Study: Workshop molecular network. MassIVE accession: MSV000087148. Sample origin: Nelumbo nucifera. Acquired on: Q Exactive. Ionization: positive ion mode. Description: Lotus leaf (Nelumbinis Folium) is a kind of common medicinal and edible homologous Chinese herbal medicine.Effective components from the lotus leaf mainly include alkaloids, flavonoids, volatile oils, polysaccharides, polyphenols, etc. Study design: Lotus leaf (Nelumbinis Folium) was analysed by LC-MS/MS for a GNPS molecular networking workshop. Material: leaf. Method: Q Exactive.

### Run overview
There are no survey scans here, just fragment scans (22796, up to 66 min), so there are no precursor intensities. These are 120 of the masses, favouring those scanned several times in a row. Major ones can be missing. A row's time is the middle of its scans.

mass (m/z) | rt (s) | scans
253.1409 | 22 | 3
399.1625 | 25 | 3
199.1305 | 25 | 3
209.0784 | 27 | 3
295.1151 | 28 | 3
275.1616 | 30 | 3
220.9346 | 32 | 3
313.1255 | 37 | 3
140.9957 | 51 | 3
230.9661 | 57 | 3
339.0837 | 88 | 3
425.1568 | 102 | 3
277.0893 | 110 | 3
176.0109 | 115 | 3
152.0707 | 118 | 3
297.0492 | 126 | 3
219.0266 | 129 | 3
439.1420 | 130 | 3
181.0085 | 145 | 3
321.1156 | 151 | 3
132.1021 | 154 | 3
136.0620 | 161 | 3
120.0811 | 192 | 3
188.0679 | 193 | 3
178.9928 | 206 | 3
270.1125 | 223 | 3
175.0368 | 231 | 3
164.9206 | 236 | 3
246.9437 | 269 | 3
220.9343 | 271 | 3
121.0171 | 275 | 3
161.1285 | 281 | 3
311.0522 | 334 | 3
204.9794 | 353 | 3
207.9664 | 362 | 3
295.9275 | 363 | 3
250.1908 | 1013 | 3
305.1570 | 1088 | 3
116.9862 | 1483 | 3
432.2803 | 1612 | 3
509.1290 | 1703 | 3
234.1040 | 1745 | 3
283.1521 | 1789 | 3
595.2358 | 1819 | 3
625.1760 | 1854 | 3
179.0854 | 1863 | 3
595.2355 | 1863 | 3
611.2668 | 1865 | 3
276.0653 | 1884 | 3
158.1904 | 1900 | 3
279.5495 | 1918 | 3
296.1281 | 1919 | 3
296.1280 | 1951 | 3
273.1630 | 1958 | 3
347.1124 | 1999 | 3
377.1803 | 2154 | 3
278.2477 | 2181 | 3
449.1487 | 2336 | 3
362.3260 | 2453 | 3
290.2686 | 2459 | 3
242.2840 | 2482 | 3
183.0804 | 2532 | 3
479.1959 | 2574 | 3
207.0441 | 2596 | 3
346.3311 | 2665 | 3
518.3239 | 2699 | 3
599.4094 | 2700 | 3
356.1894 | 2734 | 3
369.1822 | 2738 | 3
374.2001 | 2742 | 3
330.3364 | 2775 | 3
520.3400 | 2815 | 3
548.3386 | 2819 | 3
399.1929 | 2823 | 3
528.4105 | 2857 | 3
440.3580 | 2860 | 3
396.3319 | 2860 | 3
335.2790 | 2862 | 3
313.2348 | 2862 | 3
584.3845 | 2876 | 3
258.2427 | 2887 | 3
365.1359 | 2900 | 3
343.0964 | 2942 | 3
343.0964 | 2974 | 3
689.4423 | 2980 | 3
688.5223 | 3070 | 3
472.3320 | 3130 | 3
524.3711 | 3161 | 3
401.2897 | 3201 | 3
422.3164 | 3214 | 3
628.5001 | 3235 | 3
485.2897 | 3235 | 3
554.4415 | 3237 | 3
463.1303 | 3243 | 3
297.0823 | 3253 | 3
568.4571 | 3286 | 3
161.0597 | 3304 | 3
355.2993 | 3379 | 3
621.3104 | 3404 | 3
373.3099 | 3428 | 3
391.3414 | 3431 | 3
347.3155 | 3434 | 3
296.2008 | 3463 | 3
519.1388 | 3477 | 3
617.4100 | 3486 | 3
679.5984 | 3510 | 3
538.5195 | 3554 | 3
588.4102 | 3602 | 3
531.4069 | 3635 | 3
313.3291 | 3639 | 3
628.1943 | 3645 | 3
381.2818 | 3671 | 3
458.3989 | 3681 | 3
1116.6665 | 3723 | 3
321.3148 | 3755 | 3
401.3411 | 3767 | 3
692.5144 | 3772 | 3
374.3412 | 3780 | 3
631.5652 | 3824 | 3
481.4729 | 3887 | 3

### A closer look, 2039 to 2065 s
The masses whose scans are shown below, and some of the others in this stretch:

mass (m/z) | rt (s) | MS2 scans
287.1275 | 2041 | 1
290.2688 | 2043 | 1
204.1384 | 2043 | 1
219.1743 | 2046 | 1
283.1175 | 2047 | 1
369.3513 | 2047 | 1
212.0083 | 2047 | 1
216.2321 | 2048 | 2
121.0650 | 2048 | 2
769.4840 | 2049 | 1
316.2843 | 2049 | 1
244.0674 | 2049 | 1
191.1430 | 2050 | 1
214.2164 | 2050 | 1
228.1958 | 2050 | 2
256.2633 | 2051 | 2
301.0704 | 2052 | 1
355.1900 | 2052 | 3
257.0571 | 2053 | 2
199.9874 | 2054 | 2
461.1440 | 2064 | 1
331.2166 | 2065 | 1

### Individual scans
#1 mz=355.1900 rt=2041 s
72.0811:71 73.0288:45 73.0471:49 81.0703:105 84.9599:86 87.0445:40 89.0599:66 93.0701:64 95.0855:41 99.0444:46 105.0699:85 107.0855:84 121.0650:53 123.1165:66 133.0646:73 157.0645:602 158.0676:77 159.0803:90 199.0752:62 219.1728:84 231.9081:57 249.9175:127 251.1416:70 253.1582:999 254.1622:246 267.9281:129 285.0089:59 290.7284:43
Likely formula C22H26O4 ([M+H]+, ion C22H27O4+). Confidence 0.95. Class: Steroids and steroid derivatives.
Fragment ions: 253.1582 = C18H21O+ loss of C4H6O3; 199.0752 = C13H11O2+ loss of C9H16O2; 159.0803 = C11H11O+ loss of C11H16O3; 157.0645 = C11H9O+ loss of C11H18O3; 133.0646 = C9H9O+; 123.1165 = C9H15+; 121.0650 = C8H9O+; 107.0855 = C8H11+; 105.0699 = C8H9+; 99.0444 = C5H7O2+; 95.0855 = C7H11+; 93.0701 = C7H9+; 81.0703 = C6H9+; 73.0288 = C3H5O2+
Ranked candidates for C22H26O4 [M+H]+: CC(=O)Oc1ccc2c(c1)CCC1C2=CCC2(C)C(OC(C)=O)CCC12: 0.22; none of these: 0.78

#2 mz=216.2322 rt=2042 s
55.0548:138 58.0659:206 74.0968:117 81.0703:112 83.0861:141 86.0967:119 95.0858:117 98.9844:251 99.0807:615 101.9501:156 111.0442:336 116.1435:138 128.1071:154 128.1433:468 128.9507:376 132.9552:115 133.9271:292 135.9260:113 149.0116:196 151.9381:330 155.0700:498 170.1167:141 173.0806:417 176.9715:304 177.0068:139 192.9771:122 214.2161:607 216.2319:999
Likely formula C13H29NO ([M+H]+, ion C13H30NO+). Some main peaks are unassigned, so the spectrum may be mixed.

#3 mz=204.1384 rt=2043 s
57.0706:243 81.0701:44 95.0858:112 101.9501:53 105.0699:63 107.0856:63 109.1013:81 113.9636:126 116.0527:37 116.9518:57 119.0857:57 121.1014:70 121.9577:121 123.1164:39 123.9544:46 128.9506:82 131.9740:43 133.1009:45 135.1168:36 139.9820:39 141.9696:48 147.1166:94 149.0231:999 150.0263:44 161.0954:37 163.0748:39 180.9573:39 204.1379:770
Tentative composition C13H18NO+. The call may need more than this one scan.

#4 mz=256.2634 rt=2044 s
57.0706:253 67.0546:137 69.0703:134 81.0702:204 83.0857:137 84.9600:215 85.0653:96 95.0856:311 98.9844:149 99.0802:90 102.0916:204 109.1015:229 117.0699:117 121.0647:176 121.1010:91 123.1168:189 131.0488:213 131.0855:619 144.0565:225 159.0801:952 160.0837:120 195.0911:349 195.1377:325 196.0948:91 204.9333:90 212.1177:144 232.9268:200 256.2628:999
Tentative composition C16H34NO+.

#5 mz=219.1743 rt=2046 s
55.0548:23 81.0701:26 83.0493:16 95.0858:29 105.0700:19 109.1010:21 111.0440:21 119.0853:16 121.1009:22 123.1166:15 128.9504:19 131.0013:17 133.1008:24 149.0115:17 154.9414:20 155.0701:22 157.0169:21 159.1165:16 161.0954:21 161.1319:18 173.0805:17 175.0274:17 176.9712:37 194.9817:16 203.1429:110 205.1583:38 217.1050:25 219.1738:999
Ion formula C15H23O+; adduct and structure open. Confidence 1.00. Class: Prenol lipids.
Fragment ions: 219.1738 = C15H23O+ precursor; 205.1583 = C14H21O+ loss of CH2; 203.1429 = C14H19O+ loss of CH4; 161.1319 = C12H17+ loss of C3H6O; 161.0954 = C11H13O+ loss of C4H10; 159.1165 = C12H15+ loss of C3H8O; 133.1008 = C10H13+ loss of C5H10O; 123.1166 = C9H15+ loss of C6H8O; 121.1009 = C9H13+ loss of C6H10O; 119.0853 = C9H11+ loss of C6H12O; 109.1010 = C8H13+ loss of C7H10O; 105.0700 = C8H9+ loss of C7H14O; 95.0858 = C7H11+ loss of C8H12O; 83.0493 = C5H7O+ loss of C10H16; 81.0701 = C6H9+ loss of C9H14O; 55.0548 = C4H7+ loss of C11H16O
Ranked candidates for C15H22O [M+H]+: beta-Sinensal, C=CC(=C)CCC=C(C)CCC=C(C)C=O: 0.20; alpha-Sinensal, C=CC(C)=CCC=C(C)CCC=C(C)C=O: 0.05; none of these: 0.75

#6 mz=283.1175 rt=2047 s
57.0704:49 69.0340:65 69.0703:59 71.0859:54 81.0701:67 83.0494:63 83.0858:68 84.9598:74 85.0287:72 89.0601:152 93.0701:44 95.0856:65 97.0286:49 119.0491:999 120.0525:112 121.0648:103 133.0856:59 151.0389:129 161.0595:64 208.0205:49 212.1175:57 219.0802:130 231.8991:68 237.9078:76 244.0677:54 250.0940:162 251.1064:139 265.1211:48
Likely formula C14H18O6 ([M+H]+, ion C14H19O6+). Confidence 0.96. Class: Benzene and substituted derivatives.
Fragment ions: 161.0595 = C10H9O2+ loss of C4H10O4; 151.0389 = C8H7O3+ loss of C6H12O3; 133.0856 = C6H13O3+ loss of C8H6O3; 121.0648 = C8H9O+ loss of C6H10O5; 119.0491 = C8H7O+ loss of C6H12O5; 97.0286 = C5H5O2+ loss of C9H14O4; 95.0856 = C7H11+ loss of C7H8O6; 93.0701 = C7H9+ loss of C7H10O6; 89.0601 = C4H9O2+ loss of C10H10O4; 85.0287 = C4H5O2+ loss of C10H14O4; 83.0858 = C6H11+; 83.0494 = C5H7O+; 81.0701 = C6H9+; 71.0859 = C5H11+; 69.0703 = C5H9+; 69.0340 = C4H5O+; 57.0704 = C4H9+

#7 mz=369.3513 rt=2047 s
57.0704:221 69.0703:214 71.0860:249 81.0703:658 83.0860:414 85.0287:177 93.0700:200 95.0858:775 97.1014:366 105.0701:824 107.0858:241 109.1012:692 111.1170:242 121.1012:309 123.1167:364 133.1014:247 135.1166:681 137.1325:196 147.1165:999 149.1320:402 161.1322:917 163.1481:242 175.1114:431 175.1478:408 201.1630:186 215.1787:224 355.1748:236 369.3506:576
Ion formula C27H45+; adduct and structure open. Confidence 1.00. Class: Steroids and steroid derivatives.
Fragment ions: 369.3506 = C27H45+ precursor; 215.1787 = C16H23+ loss of C11H22; 175.1478 = C13H19+ loss of C14H26; 163.1481 = C12H19+; 161.1322 = C12H17+; 149.1320 = C11H17+; 147.1165 = C11H15+; 137.1325 = C10H17+; 135.1166 = C10H15+; 133.1014 = C10H13+; 123.1167 = C9H15+; 121.1012 = C9H13+; 111.1170 = C8H15+; 109.1012 = C8H13+; 107.0858 = C8H11+; 105.0701 = C8H9+; 97.1014 = C7H13+; 95.0858 = C7H11+; 93.0700 = C7H9+; 83.0860 = C6H11+; 81.0703 = C6H9+; 71.0860 = C5H11+; 69.0703 = C5H9+; 57.0704 = C4H9+

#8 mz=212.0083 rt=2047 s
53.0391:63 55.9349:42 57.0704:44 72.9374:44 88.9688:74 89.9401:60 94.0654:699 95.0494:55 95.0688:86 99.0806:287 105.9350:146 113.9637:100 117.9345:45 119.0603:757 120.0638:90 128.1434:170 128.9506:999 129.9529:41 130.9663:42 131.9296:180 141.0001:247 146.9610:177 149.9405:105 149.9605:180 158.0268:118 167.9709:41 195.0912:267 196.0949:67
Formula: undetermined. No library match.

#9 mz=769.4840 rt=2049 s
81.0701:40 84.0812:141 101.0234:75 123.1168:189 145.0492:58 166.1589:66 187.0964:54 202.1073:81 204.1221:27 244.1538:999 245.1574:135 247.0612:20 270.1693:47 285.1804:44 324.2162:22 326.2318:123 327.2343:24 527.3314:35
Low-mass fragments fit 166.1589 C11H20N+, 123.1168 C9H15+, 101.0234 C4H5O3+, 84.0812 C5H10N+. Formula: undetermined. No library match.

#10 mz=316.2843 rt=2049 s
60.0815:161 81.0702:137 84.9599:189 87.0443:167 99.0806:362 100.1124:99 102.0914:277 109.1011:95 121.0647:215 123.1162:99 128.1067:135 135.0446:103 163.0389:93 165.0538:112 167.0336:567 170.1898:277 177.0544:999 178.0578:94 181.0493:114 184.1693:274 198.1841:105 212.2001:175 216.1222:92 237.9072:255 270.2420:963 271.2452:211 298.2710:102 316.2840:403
Ion formula C18H38NO3+; adduct and structure open.

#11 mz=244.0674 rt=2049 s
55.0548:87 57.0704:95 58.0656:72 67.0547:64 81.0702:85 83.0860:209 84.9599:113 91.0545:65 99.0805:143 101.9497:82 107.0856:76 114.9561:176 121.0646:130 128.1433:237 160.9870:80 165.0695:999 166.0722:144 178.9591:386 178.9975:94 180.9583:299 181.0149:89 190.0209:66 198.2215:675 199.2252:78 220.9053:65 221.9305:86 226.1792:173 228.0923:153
Low-mass fragments fit 121.0646 C8H9O+. Formula: undetermined. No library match.

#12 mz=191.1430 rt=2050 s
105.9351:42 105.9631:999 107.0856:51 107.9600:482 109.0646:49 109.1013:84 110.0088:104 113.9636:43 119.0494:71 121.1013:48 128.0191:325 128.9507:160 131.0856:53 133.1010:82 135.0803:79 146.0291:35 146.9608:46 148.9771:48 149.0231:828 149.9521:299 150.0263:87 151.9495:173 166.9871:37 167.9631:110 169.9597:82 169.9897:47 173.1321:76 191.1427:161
Tentative composition C13H19O+. Some main peaks are unassigned, so the spectrum may be mixed.

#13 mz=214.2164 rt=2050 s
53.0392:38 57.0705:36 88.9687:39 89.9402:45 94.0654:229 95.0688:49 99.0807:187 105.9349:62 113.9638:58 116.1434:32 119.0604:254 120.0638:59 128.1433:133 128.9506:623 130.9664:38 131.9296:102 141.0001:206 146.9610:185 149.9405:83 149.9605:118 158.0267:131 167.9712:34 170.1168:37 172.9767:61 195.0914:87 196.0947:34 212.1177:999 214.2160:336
Tentative composition C13H28NO+. Some main peaks are unassigned, so the spectrum may be mixed.

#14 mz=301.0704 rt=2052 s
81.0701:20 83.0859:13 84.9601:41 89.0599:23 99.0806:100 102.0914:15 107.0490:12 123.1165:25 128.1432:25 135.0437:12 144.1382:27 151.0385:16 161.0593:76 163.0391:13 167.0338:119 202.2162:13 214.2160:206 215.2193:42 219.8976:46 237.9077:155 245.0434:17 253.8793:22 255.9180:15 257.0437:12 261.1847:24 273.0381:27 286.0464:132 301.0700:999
Ion formula C16H13O6+; adduct and structure open.

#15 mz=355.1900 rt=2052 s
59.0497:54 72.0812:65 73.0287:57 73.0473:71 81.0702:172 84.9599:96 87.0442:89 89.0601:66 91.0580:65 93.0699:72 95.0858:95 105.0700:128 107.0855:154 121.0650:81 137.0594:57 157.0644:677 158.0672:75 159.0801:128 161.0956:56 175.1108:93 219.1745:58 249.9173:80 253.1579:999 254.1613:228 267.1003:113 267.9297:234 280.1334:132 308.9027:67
Likely formula C22H26O4 ([M+H]+, ion C22H27O4+).

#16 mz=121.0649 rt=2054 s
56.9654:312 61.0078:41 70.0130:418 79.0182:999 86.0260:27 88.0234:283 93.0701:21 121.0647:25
Ion formula C8H9O+; adduct and structure open. Some main peaks are unassigned, so the spectrum may be mixed.

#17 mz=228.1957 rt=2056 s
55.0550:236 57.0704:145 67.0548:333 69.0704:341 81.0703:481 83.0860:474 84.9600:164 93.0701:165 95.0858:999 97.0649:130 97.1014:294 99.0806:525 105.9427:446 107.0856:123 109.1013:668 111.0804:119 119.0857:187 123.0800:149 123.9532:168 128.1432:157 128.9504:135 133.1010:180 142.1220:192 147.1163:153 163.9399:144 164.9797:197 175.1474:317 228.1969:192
Ion formula C13H26NO2+; adduct and structure open. Confidence 1.00.
Fragment ions: 228.1969 = C13H26NO2+ precursor; 175.1474 = C13H19+ loss of 2 H2O + NH3; 147.1163 = C11H15+; 133.1010 = C10H13+; 123.0800 = C8H11O+; 119.0857 = C9H11+; 111.0804 = C7H11O+ loss of C6H15NO; 109.1013 = C8H13+ loss of C5H13NO2; 107.0856 = C8H11+; 99.0806 = C6H11O+ loss of C7H15NO; 97.1014 = C7H13+ loss of C6H13NO2; 97.0649 = C6H9O+ loss of C7H17NO; 95.0858 = C7H11+ loss of C6H15NO2; 93.0701 = C7H9+; 83.0860 = C6H11+ loss of C7H15NO2; 81.0703 = C6H9+ loss of C7H17NO2; 69.0704 = C5H9+ loss of C8H17NO2; 67.0548 = C5H7+ loss of C8H19NO2; 57.0704 = C4H9+ loss of C9H17NO2; 55.0550 = C4H7+ loss of C9H19NO2

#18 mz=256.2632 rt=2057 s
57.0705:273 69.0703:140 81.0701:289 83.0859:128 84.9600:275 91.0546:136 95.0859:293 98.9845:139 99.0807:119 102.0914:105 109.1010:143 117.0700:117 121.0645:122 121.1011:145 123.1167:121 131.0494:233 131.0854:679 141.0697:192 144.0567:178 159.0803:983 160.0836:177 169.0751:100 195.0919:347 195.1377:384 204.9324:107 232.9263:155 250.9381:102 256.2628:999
Likely formula C16H30O ([M+NH4]+, ion C16H34NO+).

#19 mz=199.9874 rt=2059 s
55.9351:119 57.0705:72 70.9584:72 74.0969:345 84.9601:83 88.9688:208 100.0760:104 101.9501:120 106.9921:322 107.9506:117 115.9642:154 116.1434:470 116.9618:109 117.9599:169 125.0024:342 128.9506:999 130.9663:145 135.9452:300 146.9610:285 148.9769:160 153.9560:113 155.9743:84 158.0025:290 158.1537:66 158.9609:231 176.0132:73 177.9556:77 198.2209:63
Reads as inorganic or metal-containing ion. Confidence 0.65.

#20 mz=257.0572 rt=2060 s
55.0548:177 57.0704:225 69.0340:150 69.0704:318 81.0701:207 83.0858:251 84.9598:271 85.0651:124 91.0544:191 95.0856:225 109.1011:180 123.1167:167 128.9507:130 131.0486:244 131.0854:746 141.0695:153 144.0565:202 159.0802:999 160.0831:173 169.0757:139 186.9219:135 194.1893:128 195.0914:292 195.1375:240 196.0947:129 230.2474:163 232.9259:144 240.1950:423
Neutral losses: H3PO4 to 159.0802. Low-mass fragments fit 159.0802 C11H11O+, 131.0854 C10H11+, 109.1011 C8H13+, 95.0856 C7H11+, 91.0544 C7H7+, 85.0651 C5H9O+, 83.0858 C6H11+, 81.0701 C6H9+, 69.0704 C5H9+, 69.0340 C4H5O+, 57.0704 C4H9+. Commonly read as 91.0544 (benzyl or tropylium), though other structures fit. Formula: undetermined. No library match.

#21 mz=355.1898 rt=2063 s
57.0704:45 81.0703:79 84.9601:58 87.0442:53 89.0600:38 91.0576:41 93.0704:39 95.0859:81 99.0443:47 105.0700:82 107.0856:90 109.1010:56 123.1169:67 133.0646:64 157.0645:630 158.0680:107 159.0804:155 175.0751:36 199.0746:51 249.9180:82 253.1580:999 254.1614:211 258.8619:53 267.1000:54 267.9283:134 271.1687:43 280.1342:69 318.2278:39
Likely formula C22H26O4 ([M+H]+, ion C22H27O4+). Confidence 0.95. Class: Steroids and steroid derivatives.
Fragment ions: 271.1687 = C18H23O2+ loss of C4H4O2; 253.1580 = C18H21O+ loss of C4H6O3; 199.0746 = C13H11O2+ loss of C9H16O2; 159.0804 = C11H11O+ loss of C11H16O3; 157.0645 = C11H9O+ loss of C11H18O3; 133.0646 = C9H9O+; 123.1169 = C9H15+; 109.1010 = C8H13+; 107.0856 = C8H11+; 105.0700 = C8H9+; 99.0443 = C5H7O2+; 95.0859 = C7H11+; 87.0442 = C4H7O2+; 81.0703 = C6H9+; 57.0704 = C4H9+
Ranked candidates for C22H26O4 [M+H]+: CC(=O)Oc1ccc2c(c1)CCC1C2=CCC2(C)C(OC(C)=O)CCC12: 0.22; none of these: 0.78

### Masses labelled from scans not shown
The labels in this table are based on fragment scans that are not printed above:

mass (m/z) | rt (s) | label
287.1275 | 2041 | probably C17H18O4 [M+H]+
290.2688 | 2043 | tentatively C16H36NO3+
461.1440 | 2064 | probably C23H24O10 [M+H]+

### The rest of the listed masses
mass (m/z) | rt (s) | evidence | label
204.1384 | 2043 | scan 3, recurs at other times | tentatively C13H18NO+ (perhaps background, or a peak's tail)
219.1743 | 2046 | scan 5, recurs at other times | C15H23O+ (perhaps background, or a peak's tail)
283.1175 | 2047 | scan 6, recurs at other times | probably C14H18O6 [M+H]+ (perhaps background, or a peak's tail)
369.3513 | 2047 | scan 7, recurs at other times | C27H45+ (perhaps background, or a peak's tail)
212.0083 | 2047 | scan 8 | unassigned
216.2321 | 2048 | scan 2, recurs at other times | probably C13H29NO [M+H]+ (the spectrum may be mixed) (perhaps background, or a peak's tail)
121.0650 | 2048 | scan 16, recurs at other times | probably C8H9O+ (the spectrum may be mixed) (perhaps background, or a peak's tail)
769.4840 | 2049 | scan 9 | unassigned
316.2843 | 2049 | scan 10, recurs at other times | probably C18H38NO3+ (perhaps background, or a peak's tail)
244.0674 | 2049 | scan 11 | unassigned
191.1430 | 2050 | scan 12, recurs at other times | tentatively C13H19O+ (the spectrum may be mixed) (perhaps background, or a peak's tail)
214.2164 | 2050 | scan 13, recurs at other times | tentatively C13H28NO+ (the spectrum may be mixed) (perhaps background, or a peak's tail)
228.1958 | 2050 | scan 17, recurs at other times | C13H26NO2+ (perhaps background, or a peak's tail)
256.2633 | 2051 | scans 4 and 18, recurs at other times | probably C16H30O [M+NH4]+ (perhaps background, or a peak's tail)
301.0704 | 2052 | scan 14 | probably C16H13O6+
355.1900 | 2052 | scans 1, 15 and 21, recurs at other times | probably C22H26O4 [M+H]+ (perhaps background, or a peak's tail)
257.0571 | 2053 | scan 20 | unassigned
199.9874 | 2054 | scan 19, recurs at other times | probably an inorganic or metal-containing ion (perhaps background, or a peak's tail)
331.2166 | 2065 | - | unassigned